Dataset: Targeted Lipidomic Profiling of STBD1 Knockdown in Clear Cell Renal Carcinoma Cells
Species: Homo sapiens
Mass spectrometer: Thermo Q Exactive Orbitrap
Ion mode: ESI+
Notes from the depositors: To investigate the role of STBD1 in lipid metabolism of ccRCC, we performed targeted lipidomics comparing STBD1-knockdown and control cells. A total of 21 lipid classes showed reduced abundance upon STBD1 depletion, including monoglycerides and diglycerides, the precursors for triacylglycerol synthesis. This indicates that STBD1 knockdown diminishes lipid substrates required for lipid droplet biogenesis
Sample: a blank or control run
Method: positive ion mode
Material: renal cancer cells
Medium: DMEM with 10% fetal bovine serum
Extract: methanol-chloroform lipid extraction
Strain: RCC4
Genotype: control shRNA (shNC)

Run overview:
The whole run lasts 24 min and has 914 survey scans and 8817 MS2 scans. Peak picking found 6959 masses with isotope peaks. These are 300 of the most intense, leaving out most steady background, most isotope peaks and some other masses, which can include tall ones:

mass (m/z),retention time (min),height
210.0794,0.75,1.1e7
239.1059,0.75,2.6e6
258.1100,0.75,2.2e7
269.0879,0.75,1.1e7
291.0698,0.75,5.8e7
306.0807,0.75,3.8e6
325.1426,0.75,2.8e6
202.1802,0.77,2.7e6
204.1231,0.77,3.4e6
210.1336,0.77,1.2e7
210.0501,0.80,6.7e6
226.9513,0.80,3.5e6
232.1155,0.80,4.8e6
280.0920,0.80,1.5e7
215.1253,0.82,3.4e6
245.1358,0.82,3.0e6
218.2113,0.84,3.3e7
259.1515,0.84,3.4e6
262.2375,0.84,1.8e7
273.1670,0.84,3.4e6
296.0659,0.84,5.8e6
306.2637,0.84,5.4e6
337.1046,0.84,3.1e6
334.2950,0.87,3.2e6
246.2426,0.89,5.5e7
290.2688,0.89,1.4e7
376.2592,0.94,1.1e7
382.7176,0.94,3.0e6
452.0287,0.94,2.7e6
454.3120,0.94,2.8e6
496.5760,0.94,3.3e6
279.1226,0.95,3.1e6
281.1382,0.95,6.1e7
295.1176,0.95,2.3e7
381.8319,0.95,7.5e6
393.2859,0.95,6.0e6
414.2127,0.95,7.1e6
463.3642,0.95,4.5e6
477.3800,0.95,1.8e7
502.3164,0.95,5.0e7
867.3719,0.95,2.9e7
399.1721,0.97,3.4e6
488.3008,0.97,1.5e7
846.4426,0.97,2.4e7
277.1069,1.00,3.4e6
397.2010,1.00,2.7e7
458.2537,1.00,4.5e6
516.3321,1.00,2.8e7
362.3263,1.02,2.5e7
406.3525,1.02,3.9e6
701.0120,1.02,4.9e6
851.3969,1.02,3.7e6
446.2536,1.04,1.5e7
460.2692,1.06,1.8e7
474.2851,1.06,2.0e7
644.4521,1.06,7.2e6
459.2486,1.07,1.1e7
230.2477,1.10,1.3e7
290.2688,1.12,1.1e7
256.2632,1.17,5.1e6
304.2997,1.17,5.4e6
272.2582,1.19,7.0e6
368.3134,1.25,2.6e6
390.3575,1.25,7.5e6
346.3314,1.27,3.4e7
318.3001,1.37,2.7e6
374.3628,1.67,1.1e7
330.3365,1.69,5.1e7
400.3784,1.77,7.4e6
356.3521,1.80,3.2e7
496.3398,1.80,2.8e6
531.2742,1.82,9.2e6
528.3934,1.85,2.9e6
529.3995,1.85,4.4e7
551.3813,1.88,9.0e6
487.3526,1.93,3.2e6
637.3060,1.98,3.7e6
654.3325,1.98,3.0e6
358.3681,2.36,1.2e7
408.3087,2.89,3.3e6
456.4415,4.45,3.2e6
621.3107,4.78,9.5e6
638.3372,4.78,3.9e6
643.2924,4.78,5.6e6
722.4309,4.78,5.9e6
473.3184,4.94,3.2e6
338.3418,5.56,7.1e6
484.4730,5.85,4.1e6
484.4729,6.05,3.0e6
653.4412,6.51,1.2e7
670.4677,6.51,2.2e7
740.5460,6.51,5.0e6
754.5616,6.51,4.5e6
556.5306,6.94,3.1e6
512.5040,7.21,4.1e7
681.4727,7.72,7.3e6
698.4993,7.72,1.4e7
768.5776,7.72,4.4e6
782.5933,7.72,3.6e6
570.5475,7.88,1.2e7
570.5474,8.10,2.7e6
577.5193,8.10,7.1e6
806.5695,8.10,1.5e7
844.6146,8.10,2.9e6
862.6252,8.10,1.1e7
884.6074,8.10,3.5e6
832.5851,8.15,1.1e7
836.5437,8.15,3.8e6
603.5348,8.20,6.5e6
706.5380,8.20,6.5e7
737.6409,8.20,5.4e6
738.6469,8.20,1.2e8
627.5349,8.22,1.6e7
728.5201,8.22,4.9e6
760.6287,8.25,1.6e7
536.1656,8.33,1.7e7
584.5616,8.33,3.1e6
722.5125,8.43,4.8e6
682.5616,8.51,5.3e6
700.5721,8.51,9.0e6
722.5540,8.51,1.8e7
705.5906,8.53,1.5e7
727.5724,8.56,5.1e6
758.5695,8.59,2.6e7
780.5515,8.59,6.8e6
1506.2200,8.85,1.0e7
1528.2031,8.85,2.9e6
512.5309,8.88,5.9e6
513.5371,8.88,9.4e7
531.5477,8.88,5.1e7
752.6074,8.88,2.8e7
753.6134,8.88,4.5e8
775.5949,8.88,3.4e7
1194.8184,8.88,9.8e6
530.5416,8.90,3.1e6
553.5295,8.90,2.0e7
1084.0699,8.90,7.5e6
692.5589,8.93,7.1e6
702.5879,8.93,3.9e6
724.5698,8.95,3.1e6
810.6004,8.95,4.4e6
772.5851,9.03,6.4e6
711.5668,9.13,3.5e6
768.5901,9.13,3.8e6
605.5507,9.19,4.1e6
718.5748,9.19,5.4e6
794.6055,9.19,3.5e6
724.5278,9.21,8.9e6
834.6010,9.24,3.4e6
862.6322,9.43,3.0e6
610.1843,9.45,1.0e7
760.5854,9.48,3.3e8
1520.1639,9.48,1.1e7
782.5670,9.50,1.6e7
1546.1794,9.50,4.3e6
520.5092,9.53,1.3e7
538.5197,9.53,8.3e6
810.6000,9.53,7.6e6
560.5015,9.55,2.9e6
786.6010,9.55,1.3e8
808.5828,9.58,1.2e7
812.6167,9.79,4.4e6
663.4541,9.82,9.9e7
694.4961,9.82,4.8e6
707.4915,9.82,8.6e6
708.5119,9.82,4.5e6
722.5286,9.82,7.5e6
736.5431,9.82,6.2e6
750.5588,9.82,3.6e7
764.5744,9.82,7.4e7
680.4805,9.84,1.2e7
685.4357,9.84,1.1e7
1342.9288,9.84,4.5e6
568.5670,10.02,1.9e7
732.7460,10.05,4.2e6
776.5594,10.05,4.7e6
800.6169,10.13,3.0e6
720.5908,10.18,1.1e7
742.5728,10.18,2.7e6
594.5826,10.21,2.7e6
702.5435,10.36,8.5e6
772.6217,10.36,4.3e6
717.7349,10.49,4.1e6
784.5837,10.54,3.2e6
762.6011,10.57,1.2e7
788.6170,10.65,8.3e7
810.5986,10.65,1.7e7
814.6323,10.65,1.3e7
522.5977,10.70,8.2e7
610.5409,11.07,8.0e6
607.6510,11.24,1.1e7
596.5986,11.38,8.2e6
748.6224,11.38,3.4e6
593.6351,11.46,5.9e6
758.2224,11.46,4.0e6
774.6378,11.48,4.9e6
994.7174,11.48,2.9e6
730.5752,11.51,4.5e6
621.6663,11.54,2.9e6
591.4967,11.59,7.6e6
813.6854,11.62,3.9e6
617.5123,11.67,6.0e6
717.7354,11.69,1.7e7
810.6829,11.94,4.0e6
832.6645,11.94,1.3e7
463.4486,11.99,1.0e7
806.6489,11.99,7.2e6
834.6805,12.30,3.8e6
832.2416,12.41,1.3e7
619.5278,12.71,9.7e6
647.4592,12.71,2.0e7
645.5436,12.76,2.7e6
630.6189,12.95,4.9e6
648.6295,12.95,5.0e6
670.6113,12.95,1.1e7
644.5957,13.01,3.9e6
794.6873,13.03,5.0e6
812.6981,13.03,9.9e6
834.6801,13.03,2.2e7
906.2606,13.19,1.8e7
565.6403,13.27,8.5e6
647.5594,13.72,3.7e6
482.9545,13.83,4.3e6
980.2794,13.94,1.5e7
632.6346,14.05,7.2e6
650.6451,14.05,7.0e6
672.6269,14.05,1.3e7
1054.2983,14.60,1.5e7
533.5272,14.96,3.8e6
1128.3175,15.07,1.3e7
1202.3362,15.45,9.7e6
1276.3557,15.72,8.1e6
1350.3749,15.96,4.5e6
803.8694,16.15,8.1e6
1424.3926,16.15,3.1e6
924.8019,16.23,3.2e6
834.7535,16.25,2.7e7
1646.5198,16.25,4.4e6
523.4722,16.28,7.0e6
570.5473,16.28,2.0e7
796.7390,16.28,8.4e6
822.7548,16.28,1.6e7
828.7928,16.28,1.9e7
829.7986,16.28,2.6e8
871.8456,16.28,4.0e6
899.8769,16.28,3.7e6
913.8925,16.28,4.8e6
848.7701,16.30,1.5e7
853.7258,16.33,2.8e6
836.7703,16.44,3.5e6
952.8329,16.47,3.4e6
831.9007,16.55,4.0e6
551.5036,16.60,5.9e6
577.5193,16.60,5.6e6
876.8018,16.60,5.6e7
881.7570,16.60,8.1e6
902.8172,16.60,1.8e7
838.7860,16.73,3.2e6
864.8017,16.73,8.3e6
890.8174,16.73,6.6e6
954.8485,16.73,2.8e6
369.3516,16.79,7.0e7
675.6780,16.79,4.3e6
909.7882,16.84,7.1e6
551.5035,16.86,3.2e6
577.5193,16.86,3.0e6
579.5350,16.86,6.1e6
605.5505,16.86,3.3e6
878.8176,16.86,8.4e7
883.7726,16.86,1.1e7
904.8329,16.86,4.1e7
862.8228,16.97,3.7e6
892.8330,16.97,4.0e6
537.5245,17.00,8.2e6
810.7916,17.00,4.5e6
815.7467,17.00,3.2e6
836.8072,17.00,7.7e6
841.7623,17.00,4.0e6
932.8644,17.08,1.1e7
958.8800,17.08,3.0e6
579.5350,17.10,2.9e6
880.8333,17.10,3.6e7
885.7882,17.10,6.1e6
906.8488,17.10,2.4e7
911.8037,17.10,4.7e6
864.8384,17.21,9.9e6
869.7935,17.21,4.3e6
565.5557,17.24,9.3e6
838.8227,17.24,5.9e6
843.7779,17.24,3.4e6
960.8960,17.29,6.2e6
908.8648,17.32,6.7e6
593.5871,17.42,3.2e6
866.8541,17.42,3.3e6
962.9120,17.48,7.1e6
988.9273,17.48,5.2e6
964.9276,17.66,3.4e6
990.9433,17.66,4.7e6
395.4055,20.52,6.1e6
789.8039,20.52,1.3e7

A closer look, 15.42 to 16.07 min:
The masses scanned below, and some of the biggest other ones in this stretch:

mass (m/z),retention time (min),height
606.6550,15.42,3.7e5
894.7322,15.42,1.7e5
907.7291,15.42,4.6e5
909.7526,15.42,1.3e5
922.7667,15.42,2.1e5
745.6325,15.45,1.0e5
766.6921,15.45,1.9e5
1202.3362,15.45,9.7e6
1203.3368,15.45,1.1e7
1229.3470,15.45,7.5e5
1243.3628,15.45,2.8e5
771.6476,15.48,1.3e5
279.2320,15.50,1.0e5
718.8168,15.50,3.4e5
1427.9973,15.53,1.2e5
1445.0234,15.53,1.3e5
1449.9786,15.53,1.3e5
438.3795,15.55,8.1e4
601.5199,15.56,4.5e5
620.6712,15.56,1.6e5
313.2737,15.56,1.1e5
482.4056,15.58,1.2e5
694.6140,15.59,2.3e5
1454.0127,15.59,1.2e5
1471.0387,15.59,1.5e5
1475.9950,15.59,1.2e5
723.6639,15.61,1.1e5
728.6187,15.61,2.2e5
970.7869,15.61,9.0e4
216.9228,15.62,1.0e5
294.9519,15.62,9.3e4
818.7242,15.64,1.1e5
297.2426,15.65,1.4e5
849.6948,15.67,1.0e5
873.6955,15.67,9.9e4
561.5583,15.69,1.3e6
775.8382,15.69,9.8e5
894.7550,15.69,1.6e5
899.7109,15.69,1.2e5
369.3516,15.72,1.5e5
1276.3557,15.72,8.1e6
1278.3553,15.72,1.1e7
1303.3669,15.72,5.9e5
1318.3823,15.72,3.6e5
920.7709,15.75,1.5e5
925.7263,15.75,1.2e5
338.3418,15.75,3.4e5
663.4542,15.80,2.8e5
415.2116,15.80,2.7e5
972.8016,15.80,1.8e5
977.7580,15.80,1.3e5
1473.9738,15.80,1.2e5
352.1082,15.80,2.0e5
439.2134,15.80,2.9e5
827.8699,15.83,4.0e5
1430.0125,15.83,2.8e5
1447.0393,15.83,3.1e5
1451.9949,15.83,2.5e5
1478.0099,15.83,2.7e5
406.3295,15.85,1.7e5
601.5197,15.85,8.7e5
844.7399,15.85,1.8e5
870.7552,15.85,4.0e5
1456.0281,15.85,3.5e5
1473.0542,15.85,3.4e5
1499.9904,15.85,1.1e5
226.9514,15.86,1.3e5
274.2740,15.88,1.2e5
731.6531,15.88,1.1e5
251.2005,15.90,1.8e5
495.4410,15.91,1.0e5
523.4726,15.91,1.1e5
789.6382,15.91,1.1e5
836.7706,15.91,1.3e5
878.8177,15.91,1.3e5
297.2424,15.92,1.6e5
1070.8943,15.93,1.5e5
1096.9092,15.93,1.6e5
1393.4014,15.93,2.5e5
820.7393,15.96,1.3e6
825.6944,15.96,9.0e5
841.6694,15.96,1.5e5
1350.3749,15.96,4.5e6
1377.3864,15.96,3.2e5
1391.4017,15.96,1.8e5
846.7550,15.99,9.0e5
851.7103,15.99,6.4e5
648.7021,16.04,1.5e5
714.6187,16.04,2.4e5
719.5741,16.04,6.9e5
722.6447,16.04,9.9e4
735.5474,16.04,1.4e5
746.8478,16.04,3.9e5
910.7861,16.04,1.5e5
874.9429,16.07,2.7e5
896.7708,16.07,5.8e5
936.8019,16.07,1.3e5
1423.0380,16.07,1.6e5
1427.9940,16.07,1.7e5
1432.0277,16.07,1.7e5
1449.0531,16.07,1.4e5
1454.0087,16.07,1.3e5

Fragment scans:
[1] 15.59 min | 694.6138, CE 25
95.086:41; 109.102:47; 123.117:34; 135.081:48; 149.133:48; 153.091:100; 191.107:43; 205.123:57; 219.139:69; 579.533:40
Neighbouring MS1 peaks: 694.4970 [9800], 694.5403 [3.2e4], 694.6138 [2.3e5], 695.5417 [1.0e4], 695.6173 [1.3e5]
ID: Likely formula C46H76O3 ([M+NH4]+, ion C46H80NO3+). Class: Prenol lipids.
Ranked candidates for C46H76O3 [M+NH4]+:
- 0.11 CCCCCCCCCCCCCCCCCC(=O)Oc1cc2c(c(C)c1C)OC(C)(CCC=C(C)CCC=C(C)CCC=C(C)C)CC2 (in silico)
- 0.89 none of these

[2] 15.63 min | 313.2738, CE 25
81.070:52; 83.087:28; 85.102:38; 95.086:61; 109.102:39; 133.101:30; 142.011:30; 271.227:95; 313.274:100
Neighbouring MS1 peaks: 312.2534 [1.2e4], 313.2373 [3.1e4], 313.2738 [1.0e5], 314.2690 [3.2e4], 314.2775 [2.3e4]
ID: Composition C19H37O3+; not identified further. Class: Glycerolipids.

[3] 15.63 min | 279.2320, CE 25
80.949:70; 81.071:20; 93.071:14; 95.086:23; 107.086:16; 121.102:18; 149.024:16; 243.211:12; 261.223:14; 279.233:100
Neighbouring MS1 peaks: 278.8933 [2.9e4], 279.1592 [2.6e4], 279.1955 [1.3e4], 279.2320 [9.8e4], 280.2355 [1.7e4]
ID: Composition C18H31O2+; not identified further.

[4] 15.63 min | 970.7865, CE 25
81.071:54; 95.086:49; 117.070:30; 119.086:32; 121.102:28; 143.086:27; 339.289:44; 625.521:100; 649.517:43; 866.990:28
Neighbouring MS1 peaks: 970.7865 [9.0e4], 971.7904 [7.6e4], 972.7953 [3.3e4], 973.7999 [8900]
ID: Likely formula C63H100O6 ([M+NH4]+, ion C63H104NO6+). Class: Glycerolipids.

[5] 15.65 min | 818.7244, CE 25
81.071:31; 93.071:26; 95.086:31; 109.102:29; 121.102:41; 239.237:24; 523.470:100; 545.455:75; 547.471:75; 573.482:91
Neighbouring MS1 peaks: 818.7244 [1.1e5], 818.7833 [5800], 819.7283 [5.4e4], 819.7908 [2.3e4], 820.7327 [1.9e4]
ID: Composition C51H96NO6+; not identified further.

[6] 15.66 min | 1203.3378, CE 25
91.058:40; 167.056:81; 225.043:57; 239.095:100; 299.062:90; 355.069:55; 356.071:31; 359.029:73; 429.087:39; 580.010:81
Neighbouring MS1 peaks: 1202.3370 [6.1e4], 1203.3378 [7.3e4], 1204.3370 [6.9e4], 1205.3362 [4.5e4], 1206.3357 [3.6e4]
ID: Reads as siloxane background ion.

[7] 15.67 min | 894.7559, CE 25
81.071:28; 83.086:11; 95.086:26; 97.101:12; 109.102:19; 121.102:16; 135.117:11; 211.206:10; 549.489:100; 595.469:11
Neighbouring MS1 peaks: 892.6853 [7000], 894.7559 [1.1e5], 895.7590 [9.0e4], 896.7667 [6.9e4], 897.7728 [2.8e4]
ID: Likely formula C57H96O6 ([M+NH4]+, ion C57H100NO6+). Class: Glycerolipids.

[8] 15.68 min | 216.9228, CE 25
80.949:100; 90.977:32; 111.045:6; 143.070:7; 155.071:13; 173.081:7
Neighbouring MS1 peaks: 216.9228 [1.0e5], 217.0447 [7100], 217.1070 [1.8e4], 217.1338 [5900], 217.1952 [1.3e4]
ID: Probably not a sample metabolite as such: salt cluster ion, C2H2O4ClNa4+.

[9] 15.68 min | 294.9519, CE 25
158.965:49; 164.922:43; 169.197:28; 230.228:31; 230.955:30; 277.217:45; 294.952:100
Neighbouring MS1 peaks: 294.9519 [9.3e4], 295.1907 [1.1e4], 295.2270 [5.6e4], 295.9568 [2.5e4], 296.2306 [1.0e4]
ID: Reads as inorganic or metal-containing ion. This scan alone may not settle the call.

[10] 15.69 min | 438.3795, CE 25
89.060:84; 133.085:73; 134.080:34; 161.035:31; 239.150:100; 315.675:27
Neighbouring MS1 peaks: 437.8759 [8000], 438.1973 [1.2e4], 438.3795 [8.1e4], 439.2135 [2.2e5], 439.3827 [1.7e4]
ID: Likely formula C23H48O6 ([M+NH4]+, ion C23H52NO6+). Class: Organooxygen compounds. This scan alone may not settle the call.
Ranked candidates for C23H48O6 [M+NH4]+:
- 0.26 2-[2-[2-[2-(2-tridecoxyethoxy)ethoxy]ethoxy]ethoxy]ethanol, CCCCCCCCCCCCCOCCOCCOCCOCCOCCO
- 0.74 none of these

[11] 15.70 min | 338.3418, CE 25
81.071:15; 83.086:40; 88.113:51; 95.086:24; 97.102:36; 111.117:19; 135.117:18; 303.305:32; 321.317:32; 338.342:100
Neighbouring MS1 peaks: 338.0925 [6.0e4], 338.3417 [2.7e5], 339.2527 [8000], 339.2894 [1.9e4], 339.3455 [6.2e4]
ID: Likely formula C22H43NO ([M+H]+, ion C22H44NO+). Class: Fatty Acyls.

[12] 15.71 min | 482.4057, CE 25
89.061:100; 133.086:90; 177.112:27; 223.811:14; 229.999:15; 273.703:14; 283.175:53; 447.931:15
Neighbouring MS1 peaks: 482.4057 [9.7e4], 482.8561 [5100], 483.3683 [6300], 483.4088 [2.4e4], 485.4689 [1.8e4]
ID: Likely formula C25H52O7 ([M+NH4]+, ion C25H56NO7+). Class: Organooxygen compounds. This scan alone may not settle the call.
Ranked candidates for C25H52O7 [M+NH4]+:
- 0.22 CCCCCCCCCCCCCOCCOCCOCCOCCOCCOCCO
- 0.06 CCCCCCCCCCCC(C)OCCOCCOCCOCCOCCOCCO (in silico)
- 0.72 none of these

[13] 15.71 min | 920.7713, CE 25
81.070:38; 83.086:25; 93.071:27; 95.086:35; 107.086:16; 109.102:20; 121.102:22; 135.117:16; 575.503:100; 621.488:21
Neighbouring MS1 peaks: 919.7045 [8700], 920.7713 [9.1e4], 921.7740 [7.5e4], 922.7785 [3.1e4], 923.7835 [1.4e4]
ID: Composition C59H102NO6+; not identified further. Class: Glycerolipids.

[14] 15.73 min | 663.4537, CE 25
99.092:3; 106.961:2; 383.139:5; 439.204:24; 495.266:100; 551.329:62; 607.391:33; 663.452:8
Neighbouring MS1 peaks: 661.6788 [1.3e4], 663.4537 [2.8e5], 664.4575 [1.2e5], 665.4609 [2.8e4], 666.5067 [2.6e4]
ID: Likely Tris(2,4-di-tert-butylphenyl)phosphate, CC(C)(C)c1ccc(OP(=O)(Oc2ccc(C(C)(C)C)cc2C(C)(C)C)Oc2ccc(C(C)(C)C)cc2C(C)(C)C)c(C(C)(C)C)c1 (C42H63O4P, [M+H]+).

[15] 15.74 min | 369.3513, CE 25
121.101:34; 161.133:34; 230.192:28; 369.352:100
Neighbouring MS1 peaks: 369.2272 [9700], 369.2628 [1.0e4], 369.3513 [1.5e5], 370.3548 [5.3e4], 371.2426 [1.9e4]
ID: Tentative composition C27H45+. Class: Steroids and steroid derivatives. This scan alone may not settle the call.
Ranked candidates:
- 0.19 5-beta-cholestan-3-beta,6-beta-diol, CC(C)CCCC(C)C1CCC2C3CC(O)C4CC(O)CCC4(C)C3CCC12C as [M+H-2H2O]+
- 0.04 Cholesterol, CC(C)CCCC(C)C1CCC2C3CC=C4CC(O)CCC4(C)C3CCC12C as [M+H-H2O]+
- 0.03 CCCCCCC(C)C1CCC2C3CC=C4CC(O)CCC4(C)C3CCC12C as [M+H-H2O]+
- 0.03 5beta-cholestane-3alpha,7alpha-diol, CC(C)CCCC(C)C1CCC2C3C(O)CC4CC(O)CCC4(C)C3CCC12C as [M+H-2H2O]+
- 0.71 none of these

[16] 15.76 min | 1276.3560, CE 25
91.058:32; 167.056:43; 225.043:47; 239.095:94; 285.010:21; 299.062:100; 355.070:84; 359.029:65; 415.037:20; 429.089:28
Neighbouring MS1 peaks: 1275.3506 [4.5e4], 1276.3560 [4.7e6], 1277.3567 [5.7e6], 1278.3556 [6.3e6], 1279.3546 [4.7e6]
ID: Reads as siloxane background ion.

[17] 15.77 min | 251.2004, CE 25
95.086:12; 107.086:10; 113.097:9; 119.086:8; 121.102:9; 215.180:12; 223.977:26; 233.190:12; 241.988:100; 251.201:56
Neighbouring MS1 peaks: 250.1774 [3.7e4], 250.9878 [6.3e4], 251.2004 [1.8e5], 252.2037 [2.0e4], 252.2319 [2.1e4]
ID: Composition C16H27O2+; not identified further.

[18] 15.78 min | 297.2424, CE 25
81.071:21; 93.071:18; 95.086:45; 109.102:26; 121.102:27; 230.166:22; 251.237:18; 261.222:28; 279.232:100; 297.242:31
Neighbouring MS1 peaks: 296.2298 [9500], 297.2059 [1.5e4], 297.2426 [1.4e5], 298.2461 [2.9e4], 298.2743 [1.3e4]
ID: Composition C18H33O3+; not identified further.

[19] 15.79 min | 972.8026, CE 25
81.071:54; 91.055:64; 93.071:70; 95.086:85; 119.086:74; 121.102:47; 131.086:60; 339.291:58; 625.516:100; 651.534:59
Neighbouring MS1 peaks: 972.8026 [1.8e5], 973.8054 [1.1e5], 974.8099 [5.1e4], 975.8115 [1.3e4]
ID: Composition C63H106NO6+; not identified further. Class: Glycerolipids.

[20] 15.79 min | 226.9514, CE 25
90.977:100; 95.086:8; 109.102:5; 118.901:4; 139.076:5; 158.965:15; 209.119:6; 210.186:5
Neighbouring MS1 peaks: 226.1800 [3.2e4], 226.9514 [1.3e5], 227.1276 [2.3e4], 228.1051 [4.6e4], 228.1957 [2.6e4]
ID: Reads as salt cluster ion.

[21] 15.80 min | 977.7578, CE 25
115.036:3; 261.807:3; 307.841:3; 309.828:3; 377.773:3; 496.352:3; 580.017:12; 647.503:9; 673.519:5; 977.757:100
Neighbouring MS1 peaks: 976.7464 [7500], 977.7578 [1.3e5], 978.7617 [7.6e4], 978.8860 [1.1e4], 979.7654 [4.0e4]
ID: Composition C63H102NaO6+; not identified further. This ion alone may not settle the call.

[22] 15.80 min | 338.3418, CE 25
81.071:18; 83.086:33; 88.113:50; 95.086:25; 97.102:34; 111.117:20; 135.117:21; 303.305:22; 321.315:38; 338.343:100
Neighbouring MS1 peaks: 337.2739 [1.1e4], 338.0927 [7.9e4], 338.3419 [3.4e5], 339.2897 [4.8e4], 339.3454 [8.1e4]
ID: Likely formula C22H43NO ([M+H]+, ion C22H44NO+). Class: Fatty Acyls.

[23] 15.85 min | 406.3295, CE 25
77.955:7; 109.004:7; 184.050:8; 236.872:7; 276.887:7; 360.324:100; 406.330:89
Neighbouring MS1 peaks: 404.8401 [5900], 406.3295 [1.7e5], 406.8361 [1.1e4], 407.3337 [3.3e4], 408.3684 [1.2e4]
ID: Tentative composition C23H45NNaO3+.

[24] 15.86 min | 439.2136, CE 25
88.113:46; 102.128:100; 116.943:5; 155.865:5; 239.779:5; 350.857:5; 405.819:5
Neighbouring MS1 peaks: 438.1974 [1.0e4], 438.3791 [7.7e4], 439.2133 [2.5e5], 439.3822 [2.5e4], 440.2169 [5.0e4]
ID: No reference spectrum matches. Tentative formulas, best first: C27H27N4O2+ 0.16. Fragments with one fitting formula: 102.128 C6H16N+, 88.113 C5H14N+.

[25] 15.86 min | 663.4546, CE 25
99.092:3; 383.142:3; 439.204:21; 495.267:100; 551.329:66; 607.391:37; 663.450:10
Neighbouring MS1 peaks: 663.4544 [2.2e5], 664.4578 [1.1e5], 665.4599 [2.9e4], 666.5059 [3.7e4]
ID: Tentative composition C42H64O4P+. The call may need more than this one scan.

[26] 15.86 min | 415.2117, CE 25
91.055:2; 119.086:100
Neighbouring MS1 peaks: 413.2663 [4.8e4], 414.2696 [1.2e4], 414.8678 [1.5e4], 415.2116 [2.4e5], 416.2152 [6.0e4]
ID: Tentative composition C24H31O6+.
Ranked candidates:
- 0.32 Schizandrin, COc1cc2c(c(OC)c1OC)-c1c(cc(OC)c(OC)c1OC)CC(C)(O)C(C)C2 as [M+H-H2O]+
- 0.04 CCc1ccc(C2OC3COC(c4ccc(CC)cc4)OC3C(C(O)CO)O2)cc1 as [M+H]+
- 0.64 none of these

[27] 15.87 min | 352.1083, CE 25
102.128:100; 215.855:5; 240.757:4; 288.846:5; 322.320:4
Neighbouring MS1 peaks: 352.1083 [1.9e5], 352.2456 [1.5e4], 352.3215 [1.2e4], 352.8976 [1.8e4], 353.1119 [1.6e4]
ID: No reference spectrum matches. Tentative formulas, best first: C9H22NO13+ 0.31. Fragments with one fitting formula: 102.128 C6H16N+.

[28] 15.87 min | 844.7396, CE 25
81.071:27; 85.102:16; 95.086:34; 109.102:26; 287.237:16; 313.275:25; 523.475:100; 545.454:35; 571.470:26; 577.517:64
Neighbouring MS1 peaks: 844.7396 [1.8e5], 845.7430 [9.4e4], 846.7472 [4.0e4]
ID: Tentative composition C53H98NO6+.

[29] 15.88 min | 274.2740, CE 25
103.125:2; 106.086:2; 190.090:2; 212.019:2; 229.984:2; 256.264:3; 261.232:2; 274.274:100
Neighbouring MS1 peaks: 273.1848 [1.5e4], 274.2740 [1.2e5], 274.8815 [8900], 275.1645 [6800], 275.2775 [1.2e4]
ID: Composition C16H36NO2+; not identified further.

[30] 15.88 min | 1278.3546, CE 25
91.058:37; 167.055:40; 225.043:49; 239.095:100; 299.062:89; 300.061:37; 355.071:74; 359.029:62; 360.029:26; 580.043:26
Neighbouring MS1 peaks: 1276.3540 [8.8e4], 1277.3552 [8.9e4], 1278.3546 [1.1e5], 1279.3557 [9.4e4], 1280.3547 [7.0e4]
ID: Reads as siloxane background ion.

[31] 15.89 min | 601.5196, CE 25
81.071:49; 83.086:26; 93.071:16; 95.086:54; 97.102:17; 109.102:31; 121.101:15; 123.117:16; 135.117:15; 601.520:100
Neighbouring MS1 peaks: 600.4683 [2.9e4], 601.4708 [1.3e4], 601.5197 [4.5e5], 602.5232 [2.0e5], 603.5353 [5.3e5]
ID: Likely formula C39H70O5 ([M+H-H2O]+, ion C39H69O4+). Class: Glycerolipids.

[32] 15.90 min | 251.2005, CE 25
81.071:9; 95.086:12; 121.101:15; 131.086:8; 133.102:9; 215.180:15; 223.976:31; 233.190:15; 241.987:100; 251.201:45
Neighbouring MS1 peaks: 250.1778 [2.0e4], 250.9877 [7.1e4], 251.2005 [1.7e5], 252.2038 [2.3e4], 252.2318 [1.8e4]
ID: Composition C16H27O2+; not identified further.

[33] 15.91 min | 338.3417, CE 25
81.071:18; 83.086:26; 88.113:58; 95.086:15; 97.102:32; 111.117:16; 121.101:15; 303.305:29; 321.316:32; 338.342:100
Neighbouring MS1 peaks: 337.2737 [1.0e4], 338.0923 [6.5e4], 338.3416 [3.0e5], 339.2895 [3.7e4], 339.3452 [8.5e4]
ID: Likely formula C22H43NO ([M+H]+, ion C22H44NO+). Class: Fatty Acyls.

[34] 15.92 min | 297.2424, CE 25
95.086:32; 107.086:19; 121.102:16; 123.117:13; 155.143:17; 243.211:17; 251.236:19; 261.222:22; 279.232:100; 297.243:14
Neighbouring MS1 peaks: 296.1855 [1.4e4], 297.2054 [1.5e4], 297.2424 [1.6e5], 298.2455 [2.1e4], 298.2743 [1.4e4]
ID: Composition C18H33O3+; not identified further.

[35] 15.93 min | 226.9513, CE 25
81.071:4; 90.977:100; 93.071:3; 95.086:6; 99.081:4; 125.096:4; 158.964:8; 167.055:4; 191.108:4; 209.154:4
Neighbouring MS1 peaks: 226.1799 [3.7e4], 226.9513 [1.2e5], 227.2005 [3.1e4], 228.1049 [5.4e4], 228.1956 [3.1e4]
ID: Reads as salt cluster ion.

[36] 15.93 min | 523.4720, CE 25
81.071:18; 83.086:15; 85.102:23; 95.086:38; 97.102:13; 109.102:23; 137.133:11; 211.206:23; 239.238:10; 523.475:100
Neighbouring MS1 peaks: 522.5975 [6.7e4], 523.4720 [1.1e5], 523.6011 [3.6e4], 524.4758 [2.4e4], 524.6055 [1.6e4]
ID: Tentative composition C33H63O4+.

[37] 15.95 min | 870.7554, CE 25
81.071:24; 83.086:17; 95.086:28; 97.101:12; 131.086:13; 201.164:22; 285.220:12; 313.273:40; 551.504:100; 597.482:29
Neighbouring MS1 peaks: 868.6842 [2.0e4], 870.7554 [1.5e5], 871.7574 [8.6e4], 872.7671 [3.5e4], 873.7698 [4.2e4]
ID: Composition C55H100NO6+; not identified further.

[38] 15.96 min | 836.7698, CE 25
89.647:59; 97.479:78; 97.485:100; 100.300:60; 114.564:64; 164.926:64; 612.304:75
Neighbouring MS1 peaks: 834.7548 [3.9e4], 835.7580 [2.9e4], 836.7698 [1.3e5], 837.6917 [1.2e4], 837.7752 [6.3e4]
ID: Tentative composition C52H102NO6+. This scan alone may not settle the call. Some main peaks are unassigned, so the spectrum may be mixed.

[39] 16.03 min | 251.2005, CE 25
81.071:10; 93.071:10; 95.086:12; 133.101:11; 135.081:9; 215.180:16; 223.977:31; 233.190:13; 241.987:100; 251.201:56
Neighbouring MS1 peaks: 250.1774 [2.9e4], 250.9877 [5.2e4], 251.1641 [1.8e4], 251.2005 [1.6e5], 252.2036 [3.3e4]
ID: Composition C16H27O2+; not identified further.

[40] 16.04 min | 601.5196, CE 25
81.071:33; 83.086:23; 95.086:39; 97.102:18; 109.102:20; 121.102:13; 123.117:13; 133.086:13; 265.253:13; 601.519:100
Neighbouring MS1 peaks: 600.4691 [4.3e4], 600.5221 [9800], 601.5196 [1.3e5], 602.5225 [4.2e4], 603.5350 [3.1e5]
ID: Likely formula C39H70O5 ([M+H-H2O]+, ion C39H69O4+). Class: Glycerolipids.

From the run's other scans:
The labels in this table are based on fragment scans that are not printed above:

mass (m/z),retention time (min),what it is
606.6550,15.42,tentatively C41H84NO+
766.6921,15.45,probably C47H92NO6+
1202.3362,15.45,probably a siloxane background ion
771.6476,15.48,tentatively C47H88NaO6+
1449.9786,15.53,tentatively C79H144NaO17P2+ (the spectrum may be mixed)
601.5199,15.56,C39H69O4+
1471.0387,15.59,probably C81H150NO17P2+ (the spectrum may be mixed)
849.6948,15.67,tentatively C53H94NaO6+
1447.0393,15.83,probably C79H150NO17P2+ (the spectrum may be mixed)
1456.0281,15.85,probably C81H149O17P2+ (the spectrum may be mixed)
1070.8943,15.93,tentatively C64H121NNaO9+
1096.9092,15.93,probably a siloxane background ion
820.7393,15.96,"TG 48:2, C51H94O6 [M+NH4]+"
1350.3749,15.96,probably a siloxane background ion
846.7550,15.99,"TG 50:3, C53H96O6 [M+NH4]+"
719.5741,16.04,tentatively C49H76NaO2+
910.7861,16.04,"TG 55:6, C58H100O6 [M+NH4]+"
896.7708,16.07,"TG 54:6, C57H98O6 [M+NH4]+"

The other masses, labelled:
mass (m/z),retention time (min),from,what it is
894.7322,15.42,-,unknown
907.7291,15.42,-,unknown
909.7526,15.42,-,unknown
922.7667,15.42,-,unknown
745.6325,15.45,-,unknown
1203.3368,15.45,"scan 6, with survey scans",probably an isotope peak of 1202.3362
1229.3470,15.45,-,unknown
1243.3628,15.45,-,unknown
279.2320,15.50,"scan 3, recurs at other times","C18H31O2+ (perhaps background, or a peak's tail)"
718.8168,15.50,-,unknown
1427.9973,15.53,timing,probably [M+H]+ of the molecule that gives 1449.9786 (tentatively C79H144O17P2)
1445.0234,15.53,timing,probably [M+NH4]+ of the molecule that gives 1449.9786 (tentatively C79H144O17P2)
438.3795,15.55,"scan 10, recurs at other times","probably C23H48O6 [M+NH4]+ (perhaps background, or a peak's tail)"
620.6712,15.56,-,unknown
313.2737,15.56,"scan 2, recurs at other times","C19H37O3+ (perhaps background, or a peak's tail)"
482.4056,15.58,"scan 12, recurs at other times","probably C25H52O7 [M+NH4]+ (perhaps background, or a peak's tail)"
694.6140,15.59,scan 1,probably C46H76O3 [M+NH4]+
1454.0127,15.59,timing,probably [M+H]+ of the molecule that gives 1471.0387 (C81H146O17P2)
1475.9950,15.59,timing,probably [M+Na]+ of the molecule that gives 1471.0387 (C81H146O17P2)
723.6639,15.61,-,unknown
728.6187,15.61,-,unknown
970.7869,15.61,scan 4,probably C63H100O6 [M+NH4]+
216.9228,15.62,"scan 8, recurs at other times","probably a salt cluster ion (perhaps background, or a peak's tail)"
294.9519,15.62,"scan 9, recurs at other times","probably an inorganic or metal-containing ion (perhaps background, or a peak's tail)"
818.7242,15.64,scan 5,probably C51H96NO6+
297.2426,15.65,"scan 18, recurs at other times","C18H33O3+ (perhaps background, or a peak's tail)"
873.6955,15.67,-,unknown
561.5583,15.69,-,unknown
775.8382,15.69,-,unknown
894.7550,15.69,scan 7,probably C57H96O6 [M+NH4]+
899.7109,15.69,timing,probably [M+Na]+ of the molecule that gives 894.7550 (C57H96O6)
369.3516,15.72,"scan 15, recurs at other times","tentatively C27H45+ (perhaps background, or a peak's tail)"
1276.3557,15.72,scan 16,probably a siloxane background ion
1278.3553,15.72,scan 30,probably a siloxane background ion
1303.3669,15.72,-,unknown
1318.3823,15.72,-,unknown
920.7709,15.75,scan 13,C59H102NO6+
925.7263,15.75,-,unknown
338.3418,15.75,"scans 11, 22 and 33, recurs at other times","probably C22H43NO [M+H]+ (perhaps background, or a peak's tail)"
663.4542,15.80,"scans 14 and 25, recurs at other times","likely Tris(2,4-di-tert-butylphenyl)phosphate, C42H63O4P [M+H]+, usually a lab contaminant (perhaps background, or a peak's tail)"
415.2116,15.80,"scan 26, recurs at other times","tentatively C24H31O6+ (perhaps background, or a peak's tail)"
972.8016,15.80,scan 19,C63H106NO6+
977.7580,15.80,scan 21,probably C63H102NaO6+
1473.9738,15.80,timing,probably [M+2Na-H]+ of the molecule that gives 1447.0393 (C79H146O17P2)
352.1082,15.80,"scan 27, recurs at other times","unknown (perhaps background, or a peak's tail)"
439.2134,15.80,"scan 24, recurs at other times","unknown (perhaps background, or a peak's tail)"
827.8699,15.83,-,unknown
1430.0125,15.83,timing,probably [M+H]+ of the molecule that gives 1447.0393 (C79H146O17P2)
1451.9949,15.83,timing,probably [M+Na]+ of the molecule that gives 1447.0393 (C79H146O17P2)
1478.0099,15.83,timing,probably [M+Na]+ of the molecule that gives 1456.0281 (C81H148O17P2)
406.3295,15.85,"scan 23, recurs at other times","tentatively C23H45NNaO3+ (perhaps background, or a peak's tail)"
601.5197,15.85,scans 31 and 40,probably C39H70O5 [M+H-H2O]+
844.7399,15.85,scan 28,tentatively C53H98NO6+
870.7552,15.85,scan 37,probably C55H100NO6+
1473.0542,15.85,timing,probably [M+NH4]+ of the molecule that gives 1456.0281 (C81H148O17P2)
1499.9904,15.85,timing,probably [M+2Na-H]+ of the molecule that gives 1456.0281 (C81H148O17P2)
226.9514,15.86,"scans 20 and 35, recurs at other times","probably a salt cluster ion (perhaps background, or a peak's tail)"
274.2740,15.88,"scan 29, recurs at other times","probably C16H36NO2+ (perhaps background, or a peak's tail)"
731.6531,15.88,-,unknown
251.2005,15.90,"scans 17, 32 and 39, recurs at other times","probably C16H27O2+ (perhaps background, or a peak's tail)"
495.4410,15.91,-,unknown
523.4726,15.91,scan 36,tentatively C33H63O4+
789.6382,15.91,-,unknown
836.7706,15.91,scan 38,tentatively C52H102NO6+ (the spectrum may be mixed)
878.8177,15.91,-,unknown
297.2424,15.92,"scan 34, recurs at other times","probably C18H33O3+ (perhaps background, or a peak's tail)"
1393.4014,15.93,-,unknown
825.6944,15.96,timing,probably [M+Na]+ of the molecule that gives 820.7393 (TG 48:2)
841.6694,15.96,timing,probably [M+K]+ of the molecule that gives 820.7393 (TG 48:2)
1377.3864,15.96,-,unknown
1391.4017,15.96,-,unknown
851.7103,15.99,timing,probably [M+Na]+ of the molecule that gives 846.7550 (TG 50:3)
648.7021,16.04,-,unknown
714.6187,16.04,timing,probably [M+NH4]+ of the molecule that gives 719.5741 (tentatively C49H76O2)
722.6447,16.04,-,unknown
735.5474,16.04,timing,probably [M+K]+ of the molecule that gives 719.5741 (tentatively C49H76O2)
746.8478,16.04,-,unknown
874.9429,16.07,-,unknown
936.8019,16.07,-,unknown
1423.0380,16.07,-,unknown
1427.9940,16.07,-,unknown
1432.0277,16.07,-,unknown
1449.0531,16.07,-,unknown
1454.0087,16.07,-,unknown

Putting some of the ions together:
- At 15.53 min, 3 masses probably come from one molecule, C79H144O17P2: 1449.9786 [M+Na]+, 1427.9973 [M+H]+ and 1445.0234 [M+NH4]+.
- At 15.59 min, 3 masses probably come from one molecule, C81H146O17P2: 1471.0387 [M+NH4]+, 1454.0127 [M+H]+ and 1475.9950 [M+Na]+.
- At 15.69 min, 2 masses probably come from one molecule, C57H96O6: 894.7550 [M+NH4]+ and 899.7109 [M+Na]+.
- At 15.83 min, 4 masses probably come from one molecule, C79H146O17P2: 1447.0393 [M+NH4]+, 1430.0125 [M+H]+, 1451.9949 [M+Na]+ and 1473.9738 [M+2Na-H]+.
- At 15.85 min, 4 masses probably come from one molecule, C81H148O17P2: 1456.0281 [M+H]+, 1478.0099 [M+Na]+, 1473.0542 [M+NH4]+ and 1499.9904 [M+2Na-H]+.
- At 15.96 min, 3 masses probably come from one molecule, TG 48:2 (C51H94O6): 820.7393 [M+NH4]+, 825.6944 [M+Na]+ and 841.6694 [M+K]+.
- At 15.99 min, 2 masses probably come from one molecule, TG 50:3 (C53H96O6): 846.7550 [M+NH4]+ and 851.7103 [M+Na]+.
- At 16.04 min, 3 masses probably come from one molecule, C49H76O2: 719.5741 [M+Na]+, 714.6187 [M+NH4]+ and 735.5474 [M+K]+.